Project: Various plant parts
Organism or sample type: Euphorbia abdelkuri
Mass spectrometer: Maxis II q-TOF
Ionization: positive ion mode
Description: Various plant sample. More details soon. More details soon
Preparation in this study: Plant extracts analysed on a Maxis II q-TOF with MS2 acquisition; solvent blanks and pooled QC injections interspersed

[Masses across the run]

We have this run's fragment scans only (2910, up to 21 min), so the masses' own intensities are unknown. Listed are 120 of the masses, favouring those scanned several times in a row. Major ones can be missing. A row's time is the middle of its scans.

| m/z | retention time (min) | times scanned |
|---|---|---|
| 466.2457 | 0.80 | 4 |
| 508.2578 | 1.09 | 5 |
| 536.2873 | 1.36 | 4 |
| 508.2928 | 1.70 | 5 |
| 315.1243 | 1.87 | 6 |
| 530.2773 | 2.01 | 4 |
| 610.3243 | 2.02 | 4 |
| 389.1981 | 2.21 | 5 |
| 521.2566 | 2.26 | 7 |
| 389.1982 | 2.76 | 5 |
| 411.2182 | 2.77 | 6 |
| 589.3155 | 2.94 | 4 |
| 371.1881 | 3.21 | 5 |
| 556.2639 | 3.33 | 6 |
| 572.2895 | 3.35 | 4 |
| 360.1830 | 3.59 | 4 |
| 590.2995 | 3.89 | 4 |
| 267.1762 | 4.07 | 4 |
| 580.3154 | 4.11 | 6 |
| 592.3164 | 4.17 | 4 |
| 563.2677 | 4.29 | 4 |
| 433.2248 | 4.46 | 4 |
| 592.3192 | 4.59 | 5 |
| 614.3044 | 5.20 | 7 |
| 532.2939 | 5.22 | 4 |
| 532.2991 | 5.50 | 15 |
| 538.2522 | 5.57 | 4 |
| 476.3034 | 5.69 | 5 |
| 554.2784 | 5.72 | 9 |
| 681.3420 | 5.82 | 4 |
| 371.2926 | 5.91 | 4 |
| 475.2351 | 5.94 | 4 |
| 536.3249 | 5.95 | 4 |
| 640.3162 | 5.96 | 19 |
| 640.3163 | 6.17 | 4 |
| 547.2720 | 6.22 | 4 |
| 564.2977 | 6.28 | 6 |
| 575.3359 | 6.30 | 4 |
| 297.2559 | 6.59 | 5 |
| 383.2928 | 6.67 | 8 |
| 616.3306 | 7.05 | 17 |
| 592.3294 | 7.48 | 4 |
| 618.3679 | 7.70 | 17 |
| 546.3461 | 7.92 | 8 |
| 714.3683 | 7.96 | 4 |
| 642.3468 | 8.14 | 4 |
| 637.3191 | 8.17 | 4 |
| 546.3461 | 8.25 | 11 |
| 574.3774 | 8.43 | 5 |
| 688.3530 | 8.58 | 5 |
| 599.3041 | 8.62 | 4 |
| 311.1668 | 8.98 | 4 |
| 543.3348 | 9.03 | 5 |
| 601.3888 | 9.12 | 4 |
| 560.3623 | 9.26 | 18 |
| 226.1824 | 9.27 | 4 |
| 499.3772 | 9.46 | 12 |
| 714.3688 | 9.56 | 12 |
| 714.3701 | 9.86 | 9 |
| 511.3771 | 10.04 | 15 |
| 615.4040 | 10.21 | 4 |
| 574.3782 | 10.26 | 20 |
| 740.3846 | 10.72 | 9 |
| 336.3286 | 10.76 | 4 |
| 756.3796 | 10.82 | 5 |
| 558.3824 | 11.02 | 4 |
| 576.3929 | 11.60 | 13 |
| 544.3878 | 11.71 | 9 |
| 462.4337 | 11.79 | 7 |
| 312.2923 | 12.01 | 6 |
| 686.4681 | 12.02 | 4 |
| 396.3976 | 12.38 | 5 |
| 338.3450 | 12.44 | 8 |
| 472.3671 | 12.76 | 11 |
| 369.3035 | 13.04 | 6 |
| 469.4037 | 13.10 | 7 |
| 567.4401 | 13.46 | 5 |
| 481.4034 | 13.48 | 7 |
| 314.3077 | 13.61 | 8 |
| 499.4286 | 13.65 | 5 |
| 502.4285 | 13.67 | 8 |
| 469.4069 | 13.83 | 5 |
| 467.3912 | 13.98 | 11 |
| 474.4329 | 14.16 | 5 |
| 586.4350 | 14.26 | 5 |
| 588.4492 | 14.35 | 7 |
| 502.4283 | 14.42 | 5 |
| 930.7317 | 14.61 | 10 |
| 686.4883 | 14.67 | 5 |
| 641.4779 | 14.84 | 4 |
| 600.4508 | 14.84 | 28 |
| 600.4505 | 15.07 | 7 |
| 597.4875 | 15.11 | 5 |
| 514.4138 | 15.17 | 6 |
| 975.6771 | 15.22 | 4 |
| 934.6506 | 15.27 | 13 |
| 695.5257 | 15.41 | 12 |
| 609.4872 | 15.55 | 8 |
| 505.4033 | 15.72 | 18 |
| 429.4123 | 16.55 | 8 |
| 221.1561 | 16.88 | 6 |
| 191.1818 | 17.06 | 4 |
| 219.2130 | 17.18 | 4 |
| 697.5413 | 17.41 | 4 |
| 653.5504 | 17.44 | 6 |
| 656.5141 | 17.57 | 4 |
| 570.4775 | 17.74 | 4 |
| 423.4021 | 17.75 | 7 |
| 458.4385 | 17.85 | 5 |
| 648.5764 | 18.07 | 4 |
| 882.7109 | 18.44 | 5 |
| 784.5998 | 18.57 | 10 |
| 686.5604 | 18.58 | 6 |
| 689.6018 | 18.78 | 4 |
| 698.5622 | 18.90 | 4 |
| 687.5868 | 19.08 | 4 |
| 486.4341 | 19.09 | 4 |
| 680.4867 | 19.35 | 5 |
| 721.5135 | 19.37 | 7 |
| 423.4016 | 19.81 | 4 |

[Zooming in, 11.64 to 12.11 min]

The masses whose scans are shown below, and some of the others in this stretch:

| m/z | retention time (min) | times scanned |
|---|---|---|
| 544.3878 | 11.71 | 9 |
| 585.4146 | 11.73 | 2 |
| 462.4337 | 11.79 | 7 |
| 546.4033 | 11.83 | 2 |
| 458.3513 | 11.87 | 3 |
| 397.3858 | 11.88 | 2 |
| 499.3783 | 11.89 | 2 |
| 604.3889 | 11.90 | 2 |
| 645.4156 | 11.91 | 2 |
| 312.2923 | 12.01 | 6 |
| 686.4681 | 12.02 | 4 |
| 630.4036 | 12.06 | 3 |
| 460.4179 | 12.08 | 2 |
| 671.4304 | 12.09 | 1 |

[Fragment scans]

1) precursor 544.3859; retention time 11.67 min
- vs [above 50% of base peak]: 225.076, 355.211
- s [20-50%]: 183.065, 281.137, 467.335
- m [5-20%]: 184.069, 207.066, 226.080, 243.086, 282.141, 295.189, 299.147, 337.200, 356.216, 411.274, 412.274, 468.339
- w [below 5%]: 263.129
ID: Best ion formula, uncertain: C29H54NO8+. Confidence 0.57.
Annotated peaks:
467.335 = C27H47O6+ (loss of C2H7NO2)
411.274 = C23H39O6+
355.211 = C19H31O6+
299.147 = C15H23O6+
295.189 = C17H27O4+
281.137 = C15H21O5+
263.129 = C15H19O4+
243.086 = C11H15O6+
225.076 = C11H13O5+
207.066 = C11H11O4+
183.065 = C9H11O4+

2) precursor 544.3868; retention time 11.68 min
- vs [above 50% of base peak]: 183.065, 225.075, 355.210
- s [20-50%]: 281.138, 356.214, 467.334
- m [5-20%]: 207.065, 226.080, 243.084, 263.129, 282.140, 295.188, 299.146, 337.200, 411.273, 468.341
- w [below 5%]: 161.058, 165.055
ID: No confident match or formula.

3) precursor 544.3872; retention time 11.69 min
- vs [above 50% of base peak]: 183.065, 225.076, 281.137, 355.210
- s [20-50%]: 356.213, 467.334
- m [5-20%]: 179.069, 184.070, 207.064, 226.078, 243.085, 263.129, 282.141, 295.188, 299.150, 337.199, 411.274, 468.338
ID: Best ion formula, uncertain: C29H54NO8+. Confidence 0.57.
Annotated peaks:
467.334 = C27H47O6+ (loss of C2H7NO2)
411.274 = C23H39O6+
355.210 = C19H31O6+
299.150 = C15H23O6+
295.188 = C17H27O4+
281.137 = C15H21O5+
263.129 = C15H19O4+
243.085 = C11H15O6+
225.076 = C11H13O5+
207.064 = C11H11O4+
183.065 = C9H11O4+
179.069 = C10H11O3+

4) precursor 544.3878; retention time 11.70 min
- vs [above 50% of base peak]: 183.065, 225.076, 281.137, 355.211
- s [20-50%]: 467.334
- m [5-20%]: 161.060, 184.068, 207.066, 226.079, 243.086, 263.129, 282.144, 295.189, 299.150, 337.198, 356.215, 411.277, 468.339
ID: Best ion formula, uncertain: C29H54NO8+. Confidence 0.57.
Annotated peaks:
467.334 = C27H47O6+ (loss of C2H7NO2)
355.211 = C19H31O6+
299.150 = C15H23O6+
295.189 = C17H27O4+
281.137 = C15H21O5+
263.129 = C15H19O4+
243.086 = C11H15O6+
225.076 = C11H13O5+
207.066 = C11H11O4+
183.065 = C9H11O4+
161.060 = C10H9O2+

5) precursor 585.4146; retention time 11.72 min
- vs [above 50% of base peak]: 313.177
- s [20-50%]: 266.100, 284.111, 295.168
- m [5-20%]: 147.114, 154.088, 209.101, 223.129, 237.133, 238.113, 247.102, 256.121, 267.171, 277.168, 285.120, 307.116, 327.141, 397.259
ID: C36H57O6+; most likely C36H56O6 as [M+H]+. No structure assigned. Another ion of the same compound would help confirm this. Confidence 0.81.
Annotated peaks:
397.259 = C22H37O6+
313.177 = C20H25O3+
307.116 = C16H19O6+
267.171 = C19H23O+
237.133 = C10H21O6+
209.101 = C8H17O6+

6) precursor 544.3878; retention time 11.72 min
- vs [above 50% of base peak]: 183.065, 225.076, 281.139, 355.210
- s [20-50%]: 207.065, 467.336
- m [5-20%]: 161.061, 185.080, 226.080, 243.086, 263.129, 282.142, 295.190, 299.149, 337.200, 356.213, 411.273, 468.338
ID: Best ion formula, uncertain: C29H54NO8+. Confidence 0.57.
Annotated peaks:
467.336 = C27H47O6+ (loss of C2H7NO2)
411.273 = C23H39O6+
355.210 = C19H31O6+
299.149 = C15H23O6+
295.190 = C17H27O4+
281.139 = C15H21O5+
263.129 = C15H19O4+
243.086 = C11H15O6+
225.076 = C11H13O5+
207.065 = C11H11O4+
185.080 = C9H13O4+
183.065 = C9H11O4+
161.061 = C10H9O2+

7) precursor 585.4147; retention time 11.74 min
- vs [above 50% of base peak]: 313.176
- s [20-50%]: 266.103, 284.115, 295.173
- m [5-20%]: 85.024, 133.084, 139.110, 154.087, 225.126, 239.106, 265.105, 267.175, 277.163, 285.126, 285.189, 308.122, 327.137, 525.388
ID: Best ion formula, uncertain: C36H57O6+. Confidence 0.61.
Ranked candidates for C36H56O6 [M+H]+:
CCCCCCC=CCCCCCCCC(=O)OC1C(C)=CC23C(=O)C(C=C(CO)C(O)C12O)C1C(CC3C)C1(C)C (0.18)
something else (0.82)
Annotated peaks:
525.388 = C34H53O4+ (loss of C2H4O2)
313.176 = C20H25O3+
285.126 = C21H17O+
277.163 = C13H25O6+
267.175 = C19H23O+
265.105 = C14H17O5+
239.106 = C16H15O2+
225.126 = C16H17O+
139.110 = C9H15O+

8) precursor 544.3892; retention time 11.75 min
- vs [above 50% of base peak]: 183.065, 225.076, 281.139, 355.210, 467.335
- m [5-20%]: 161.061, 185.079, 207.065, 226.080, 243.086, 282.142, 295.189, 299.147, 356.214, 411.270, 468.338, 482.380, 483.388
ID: Best ion formula, uncertain: C29H54NO8+. Confidence 0.57.
Annotated peaks:
482.380 = C28H52NO5+ (loss of CH2O3)
467.335 = C27H47O6+ (loss of C2H7NO2)
411.270 = C23H39O6+
355.210 = C19H31O6+
299.147 = C15H23O6+
295.189 = C17H27O4+
281.139 = C15H21O5+
243.086 = C11H15O6+
225.076 = C11H13O5+
207.065 = C11H11O4+
185.079 = C9H13O4+
183.065 = C9H11O4+
161.061 = C10H9O2+

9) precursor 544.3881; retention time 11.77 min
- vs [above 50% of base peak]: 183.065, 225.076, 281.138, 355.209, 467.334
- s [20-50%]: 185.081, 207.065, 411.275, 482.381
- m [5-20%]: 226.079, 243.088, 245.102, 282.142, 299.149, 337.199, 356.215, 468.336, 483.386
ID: Best ion formula, uncertain: C29H54NO8+. Confidence 0.57.
Annotated peaks:
482.381 = C28H52NO5+ (loss of CH2O3)
467.334 = C27H47O6+ (loss of C2H7NO2)
411.275 = C23H39O6+
355.209 = C19H31O6+
299.149 = C15H23O6+
281.138 = C15H21O5+
245.102 = C11H17O6+
225.076 = C11H13O5+
207.065 = C11H11O4+
185.081 = C9H13O4+
183.065 = C9H11O4+

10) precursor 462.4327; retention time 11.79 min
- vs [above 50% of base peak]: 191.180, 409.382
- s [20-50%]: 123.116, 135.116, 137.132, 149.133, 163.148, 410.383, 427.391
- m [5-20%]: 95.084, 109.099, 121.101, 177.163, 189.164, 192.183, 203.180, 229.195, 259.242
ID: C30H56NO2+; most likely C30H52O2 as [M+NH4]+. No structure assigned. A better scan would help confirm this. Confidence 0.81.
Annotated peaks:
427.391 = C30H51O+ (loss of H2O + NH3)
409.382 = C30H49+ (loss of 2 H2O + NH3)
259.242 = C19H31+
229.195 = C17H25+
203.180 = C15H23+
191.180 = C14H23+
189.164 = C14H21+
177.163 = C13H21+
163.148 = C12H19+
149.133 = C11H17+
137.132 = C10H17+
135.116 = C10H15+
123.116 = C9H15+
121.101 = C9H13+
109.099 = C8H13+
95.084 = C7H11+

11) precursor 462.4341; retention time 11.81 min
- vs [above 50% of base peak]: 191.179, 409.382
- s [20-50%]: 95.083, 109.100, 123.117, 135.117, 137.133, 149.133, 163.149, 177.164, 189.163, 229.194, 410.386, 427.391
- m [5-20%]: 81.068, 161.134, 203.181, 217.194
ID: C30H56NO2+; most likely C30H52O2 as [M+NH4]+. No structure assigned. A better scan would help confirm this. Confidence 0.76.
Annotated peaks:
427.391 = C30H51O+ (loss of H2O + NH3)
409.382 = C30H49+ (loss of 2 H2O + NH3)
229.194 = C17H25+
217.194 = C16H25+
203.181 = C15H23+
191.179 = C14H23+
189.163 = C14H21+
177.164 = C13H21+
163.149 = C12H19+
149.133 = C11H17+
137.133 = C10H17+
135.117 = C10H15+
123.117 = C9H15+
109.100 = C8H13+
81.068 = C6H9+

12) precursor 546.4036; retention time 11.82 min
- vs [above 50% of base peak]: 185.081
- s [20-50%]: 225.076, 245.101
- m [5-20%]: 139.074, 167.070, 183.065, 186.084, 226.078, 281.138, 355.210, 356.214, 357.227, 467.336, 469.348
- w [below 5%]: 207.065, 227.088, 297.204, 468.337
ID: C29H56NO8+; most likely C29H52O8 as [M+NH4]+. No structure assigned. A better scan would help confirm this. Confidence 0.73.
Annotated peaks:
469.348 = C27H49O6+ (loss of C2H7NO2)
467.336 = C27H47O6+
357.227 = C19H33O6+
297.204 = C17H29O4+
281.138 = C15H21O5+
245.101 = C11H17O6+
225.076 = C11H13O5+
207.065 = C11H11O4+
185.081 = C9H13O4+
183.065 = C9H11O4+
167.070 = C9H11O3+
139.074 = C8H11O2+

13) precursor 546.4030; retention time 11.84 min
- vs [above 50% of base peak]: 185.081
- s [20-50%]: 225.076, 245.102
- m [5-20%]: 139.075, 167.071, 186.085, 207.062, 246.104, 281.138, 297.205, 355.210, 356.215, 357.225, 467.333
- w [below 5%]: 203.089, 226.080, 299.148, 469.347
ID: C29H56NO8+; most likely C29H52O8 as [M+NH4]+. No structure assigned. Confidence 0.79.
Annotated peaks:
469.347 = C27H49O6+ (loss of C2H7NO2)
467.333 = C27H47O6+
357.225 = C19H33O6+
299.148 = C15H23O6+
297.205 = C17H29O4+
281.138 = C15H21O5+
245.102 = C11H17O6+
225.076 = C11H13O5+
203.089 = C9H15O5+
185.081 = C9H13O4+
167.071 = C9H11O3+
139.075 = C8H11O2+

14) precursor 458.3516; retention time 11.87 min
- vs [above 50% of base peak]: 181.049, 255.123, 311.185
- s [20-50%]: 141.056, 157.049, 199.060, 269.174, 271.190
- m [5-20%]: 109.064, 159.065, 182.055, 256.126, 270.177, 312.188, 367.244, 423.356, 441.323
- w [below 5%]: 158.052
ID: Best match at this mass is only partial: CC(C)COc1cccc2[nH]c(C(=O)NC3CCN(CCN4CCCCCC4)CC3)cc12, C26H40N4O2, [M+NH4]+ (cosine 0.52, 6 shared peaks). Precursor loses NH3 to 441.323.

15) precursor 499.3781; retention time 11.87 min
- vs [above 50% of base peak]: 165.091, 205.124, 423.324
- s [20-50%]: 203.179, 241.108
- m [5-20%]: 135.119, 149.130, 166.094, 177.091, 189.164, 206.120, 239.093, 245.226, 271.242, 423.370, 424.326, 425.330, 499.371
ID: Best ion formula, uncertain: C32H51O4+. Confidence 0.82.
Annotated peaks:
423.324 = C29H43O2+ (loss of C3H8O2)
271.242 = C20H31+
245.226 = C18H29+
205.124 = C13H17O2+
203.179 = C15H23+
189.164 = C14H21+
177.091 = C11H13O2+
165.091 = C10H13O2+
149.130 = C11H17+

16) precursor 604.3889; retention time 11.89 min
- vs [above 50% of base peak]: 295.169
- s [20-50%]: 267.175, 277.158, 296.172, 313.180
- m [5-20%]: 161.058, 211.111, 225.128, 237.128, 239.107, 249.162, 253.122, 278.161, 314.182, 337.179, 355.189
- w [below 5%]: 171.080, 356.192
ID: C34H54NO8+; most likely C34H50O8 as [M+NH4]+. No structure assigned. Confidence 0.99. Class: Prenol lipids.
Ranked candidates for C34H50O8 [M+NH4]+:
CCCCCCCCCC(=O)OC1C(C)C2(O)C3C=C(C)C(=O)C3CC(COC(C)=O)=CC2C2C(C)(C)C12OC(C)=O (0.09)
C=CC(=C)CCC1(C)C(C)CC(OC(=O)CCCCCCCCC)C23C(=CC(=O)CC12)C(OC(C)=O)OC3OC(C)=O (0.09)
something else (0.82)
Annotated peaks:
355.189 = C22H27O4+
313.180 = C20H25O3+
277.158 = C20H21O+
267.175 = C19H23O+
253.122 = C17H17O2+
249.162 = C19H21+
239.107 = C16H15O2+
237.128 = C17H17O+
225.128 = C16H17O+
211.111 = C15H15O+
171.080 = C12H11O+
161.058 = C10H9O2+

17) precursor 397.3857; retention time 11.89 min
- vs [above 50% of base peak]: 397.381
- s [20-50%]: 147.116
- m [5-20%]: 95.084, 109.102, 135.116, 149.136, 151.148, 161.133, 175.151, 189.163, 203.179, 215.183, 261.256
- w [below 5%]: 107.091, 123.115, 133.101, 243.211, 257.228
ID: The ion is C29H49+. Confidence 0.99. Class: Steroids and steroid derivatives.
Ranked candidates for C29H52O2 [M+H-2H2O]+:
CCC(CCC(C)C1CCC2C3CCC4CC(O)CCC4(C)C3CC(O)C12C)C(C)C (0.06)
Stigmastane-3,6-diol, CCC(CCC(C)C1CCC2C3CC(O)C4CC(O)CCC4(C)C3CCC12C)C(C)C (0.05)
something else (0.89)
Annotated peaks:
397.381 = C29H49+ (precursor)
261.256 = C19H33+
257.228 = C19H29+
243.211 = C18H27+
203.179 = C15H23+
189.163 = C14H21+
161.133 = C12H17+
151.148 = C11H19+
147.116 = C11H15+
135.116 = C10H15+
133.101 = C10H13+
123.115 = C9H15+
109.102 = C8H13+
95.084 = C7H11+

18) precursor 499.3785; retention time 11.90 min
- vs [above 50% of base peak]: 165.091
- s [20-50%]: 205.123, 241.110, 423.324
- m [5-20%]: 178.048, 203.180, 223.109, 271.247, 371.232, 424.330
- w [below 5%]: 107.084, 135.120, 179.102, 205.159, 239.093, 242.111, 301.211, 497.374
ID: Best ion formula, uncertain: C32H51O4+. A better scan would help confirm this. Confidence 0.81.
Annotated peaks:
423.324 = C29H43O2+ (loss of C3H8O2)
223.109 = C16H15O+
205.159 = C14H21O+
205.123 = C13H17O2+
203.180 = C15H23+
165.091 = C10H13O2+

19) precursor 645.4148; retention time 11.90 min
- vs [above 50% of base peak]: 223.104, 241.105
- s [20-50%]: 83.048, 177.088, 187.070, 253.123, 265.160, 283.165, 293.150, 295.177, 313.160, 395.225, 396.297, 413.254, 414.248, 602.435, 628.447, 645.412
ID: Best ion formula, uncertain: C36H57N2O8+. Another ion of the same compound would help confirm this. Confidence 0.73.
Annotated peaks:
645.412 = C36H57N2O8+ (precursor)
414.248 = C21H36NO7+
413.254 = C22H37O7+
396.297 = C19H42NO7+
395.225 = C25H31O4+
283.165 = C14H23N2O4+
265.160 = C19H21O+
253.123 = C17H17O2+
187.070 = C7H11N2O4+
177.088 = C6H13N2O4+
83.048 = C5H7O+

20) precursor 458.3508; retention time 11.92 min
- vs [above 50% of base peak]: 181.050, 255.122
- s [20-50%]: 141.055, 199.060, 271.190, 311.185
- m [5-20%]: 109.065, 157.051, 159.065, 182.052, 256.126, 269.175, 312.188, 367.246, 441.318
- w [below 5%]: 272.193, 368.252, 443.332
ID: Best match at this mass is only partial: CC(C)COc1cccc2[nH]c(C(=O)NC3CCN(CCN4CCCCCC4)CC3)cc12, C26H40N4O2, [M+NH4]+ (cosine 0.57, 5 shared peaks).

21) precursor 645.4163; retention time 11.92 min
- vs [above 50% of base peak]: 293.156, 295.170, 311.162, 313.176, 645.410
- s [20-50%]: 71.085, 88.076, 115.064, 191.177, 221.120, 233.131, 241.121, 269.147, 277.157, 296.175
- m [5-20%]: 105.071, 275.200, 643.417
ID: Best ion formula, uncertain: C36H57N2O8+. Another ion of the same compound would help confirm this. Confidence 0.68.
Annotated peaks:
645.410 = C36H57N2O8+ (precursor)
275.200 = C18H27O2+
269.147 = C13H21N2O4+
241.121 = C16H17O2+
105.071 = C8H9+
88.076 = C4H10NO+
71.085 = C5H11+

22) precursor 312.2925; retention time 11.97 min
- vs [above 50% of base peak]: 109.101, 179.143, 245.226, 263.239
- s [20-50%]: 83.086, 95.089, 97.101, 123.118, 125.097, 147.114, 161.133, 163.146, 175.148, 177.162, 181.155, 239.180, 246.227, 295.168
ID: Tentative formulas, best first: C19H38NO2+ 0.27. Fragments with one fitting formula: 125.097 C8H13O+, 123.118 C9H15+, 109.101 C8H13+, 97.101 C7H13+, 83.086 C6H11+.

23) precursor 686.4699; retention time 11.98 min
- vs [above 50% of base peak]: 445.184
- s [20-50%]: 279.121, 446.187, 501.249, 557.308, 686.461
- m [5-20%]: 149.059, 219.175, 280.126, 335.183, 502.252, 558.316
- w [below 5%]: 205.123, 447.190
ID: Best ion formula, uncertain: C40H64NO8+. A better scan would help confirm this. Confidence 0.65.
Annotated peaks:
686.461 = C40H64NO8+ (precursor)
557.308 = C32H45O8+
501.249 = C28H37O8+
445.184 = C24H29O8+
335.183 = C19H27O5+
279.121 = C15H19O5+
219.175 = C15H23O+
149.059 = C9H9O2+

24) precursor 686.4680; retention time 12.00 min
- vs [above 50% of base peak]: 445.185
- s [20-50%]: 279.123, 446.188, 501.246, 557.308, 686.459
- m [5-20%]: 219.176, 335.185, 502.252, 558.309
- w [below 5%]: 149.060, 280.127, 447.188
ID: Best ion formula, uncertain: C40H64NO8+. A better scan would help confirm this. Confidence 0.68.
Ranked candidates for C40H60O8 [M+NH4]+:
CC(C)(C)c1cc(CCC(=O)OCC2(COC(=O)CCc3cc(C(C)(C)C)c(O)c(C(C)(C)C)c3)COCOC2)cc(C(C)(C)C)c1O (in silico) (0.11)
something else (0.89)
Annotated peaks:
686.459 = C40H64NO8+ (precursor)
557.308 = C32H45O8+
501.246 = C28H37O8+
445.185 = C24H29O8+
335.185 = C19H27O5+
279.123 = C15H19O5+
219.176 = C15H23O+

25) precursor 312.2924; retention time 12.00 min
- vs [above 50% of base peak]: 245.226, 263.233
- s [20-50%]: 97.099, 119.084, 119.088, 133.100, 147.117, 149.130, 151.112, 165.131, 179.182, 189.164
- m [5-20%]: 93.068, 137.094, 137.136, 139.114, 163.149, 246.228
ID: Fragments with one fitting formula: 97.099 C7H13+.

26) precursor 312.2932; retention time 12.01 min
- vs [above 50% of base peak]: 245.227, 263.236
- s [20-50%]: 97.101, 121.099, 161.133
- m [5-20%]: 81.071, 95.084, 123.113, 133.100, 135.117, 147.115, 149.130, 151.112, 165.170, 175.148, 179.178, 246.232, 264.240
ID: Tentative formulas, best first: C19H38NO2+ 0.29. Fragments with one fitting formula: 97.101 C7H13+, 81.071 C6H9+.

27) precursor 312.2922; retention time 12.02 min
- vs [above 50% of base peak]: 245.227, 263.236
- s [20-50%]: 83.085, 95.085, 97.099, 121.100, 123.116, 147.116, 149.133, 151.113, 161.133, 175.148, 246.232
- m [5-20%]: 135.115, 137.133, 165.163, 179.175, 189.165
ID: Tentative formulas, best first: C19H38NO2+ 0.35. Fragments with one fitting formula: 137.133 C10H17+, 83.085 C6H11+.

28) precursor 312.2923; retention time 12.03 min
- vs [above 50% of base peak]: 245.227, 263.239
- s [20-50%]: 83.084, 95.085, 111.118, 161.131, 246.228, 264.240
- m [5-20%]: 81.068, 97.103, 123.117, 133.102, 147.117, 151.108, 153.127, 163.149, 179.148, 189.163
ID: Tentative formulas, best first: C19H38NO2+ 0.34. Fragments with one fitting formula: 111.118 C8H15+, 97.103 C7H13+, 83.084 C6H11+.

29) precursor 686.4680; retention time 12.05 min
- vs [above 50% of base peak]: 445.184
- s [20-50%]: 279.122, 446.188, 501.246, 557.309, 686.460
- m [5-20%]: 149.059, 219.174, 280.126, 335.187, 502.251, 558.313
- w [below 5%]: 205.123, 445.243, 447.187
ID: Best ion formula, uncertain: C40H64NO8+. A better scan would help confirm this. Confidence 0.69.
Annotated peaks:
686.460 = C40H64NO8+ (precursor)
557.309 = C32H45O8+
501.246 = C28H37O8+
445.184 = C24H29O8+
335.187 = C19H27O5+
279.122 = C15H19O5+
219.174 = C15H23O+
149.059 = C9H9O2+

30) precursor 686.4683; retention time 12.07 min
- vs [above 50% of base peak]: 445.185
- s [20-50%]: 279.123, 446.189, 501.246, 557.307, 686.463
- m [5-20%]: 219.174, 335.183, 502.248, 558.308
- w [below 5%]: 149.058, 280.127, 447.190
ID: Best ion formula, uncertain: C40H64NO8+. A better scan would help confirm this. Confidence 0.67.
Annotated peaks:
686.463 = C40H64NO8+ (precursor)
557.307 = C32H45O8+
501.246 = C28H37O8+
445.185 = C24H29O8+
335.183 = C19H27O5+
279.123 = C15H19O5+
219.174 = C15H23O+
149.058 = C9H9O2+

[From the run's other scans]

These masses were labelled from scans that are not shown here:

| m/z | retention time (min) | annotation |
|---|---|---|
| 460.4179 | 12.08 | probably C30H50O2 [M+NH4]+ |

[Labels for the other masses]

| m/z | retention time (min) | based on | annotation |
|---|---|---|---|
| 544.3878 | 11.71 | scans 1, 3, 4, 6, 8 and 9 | tentatively C29H54NO8+ |
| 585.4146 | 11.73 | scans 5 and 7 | probably C36H56O6 [M+H]+ |
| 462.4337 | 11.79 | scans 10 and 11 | probably C30H52O2 [M+NH4]+ |
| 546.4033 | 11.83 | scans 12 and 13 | probably C29H52O8 [M+NH4]+ |
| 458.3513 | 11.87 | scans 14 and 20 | not assigned |
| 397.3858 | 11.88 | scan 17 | C29H49+ |
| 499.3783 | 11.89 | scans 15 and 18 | tentatively C32H51O4+ |
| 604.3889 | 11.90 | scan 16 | probably C34H50O8 [M+NH4]+ |
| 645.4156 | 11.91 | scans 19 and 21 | tentatively C36H57N2O8+ |
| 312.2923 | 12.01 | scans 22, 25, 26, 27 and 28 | not assigned |
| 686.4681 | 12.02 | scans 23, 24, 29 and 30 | tentatively C40H64NO8+ |
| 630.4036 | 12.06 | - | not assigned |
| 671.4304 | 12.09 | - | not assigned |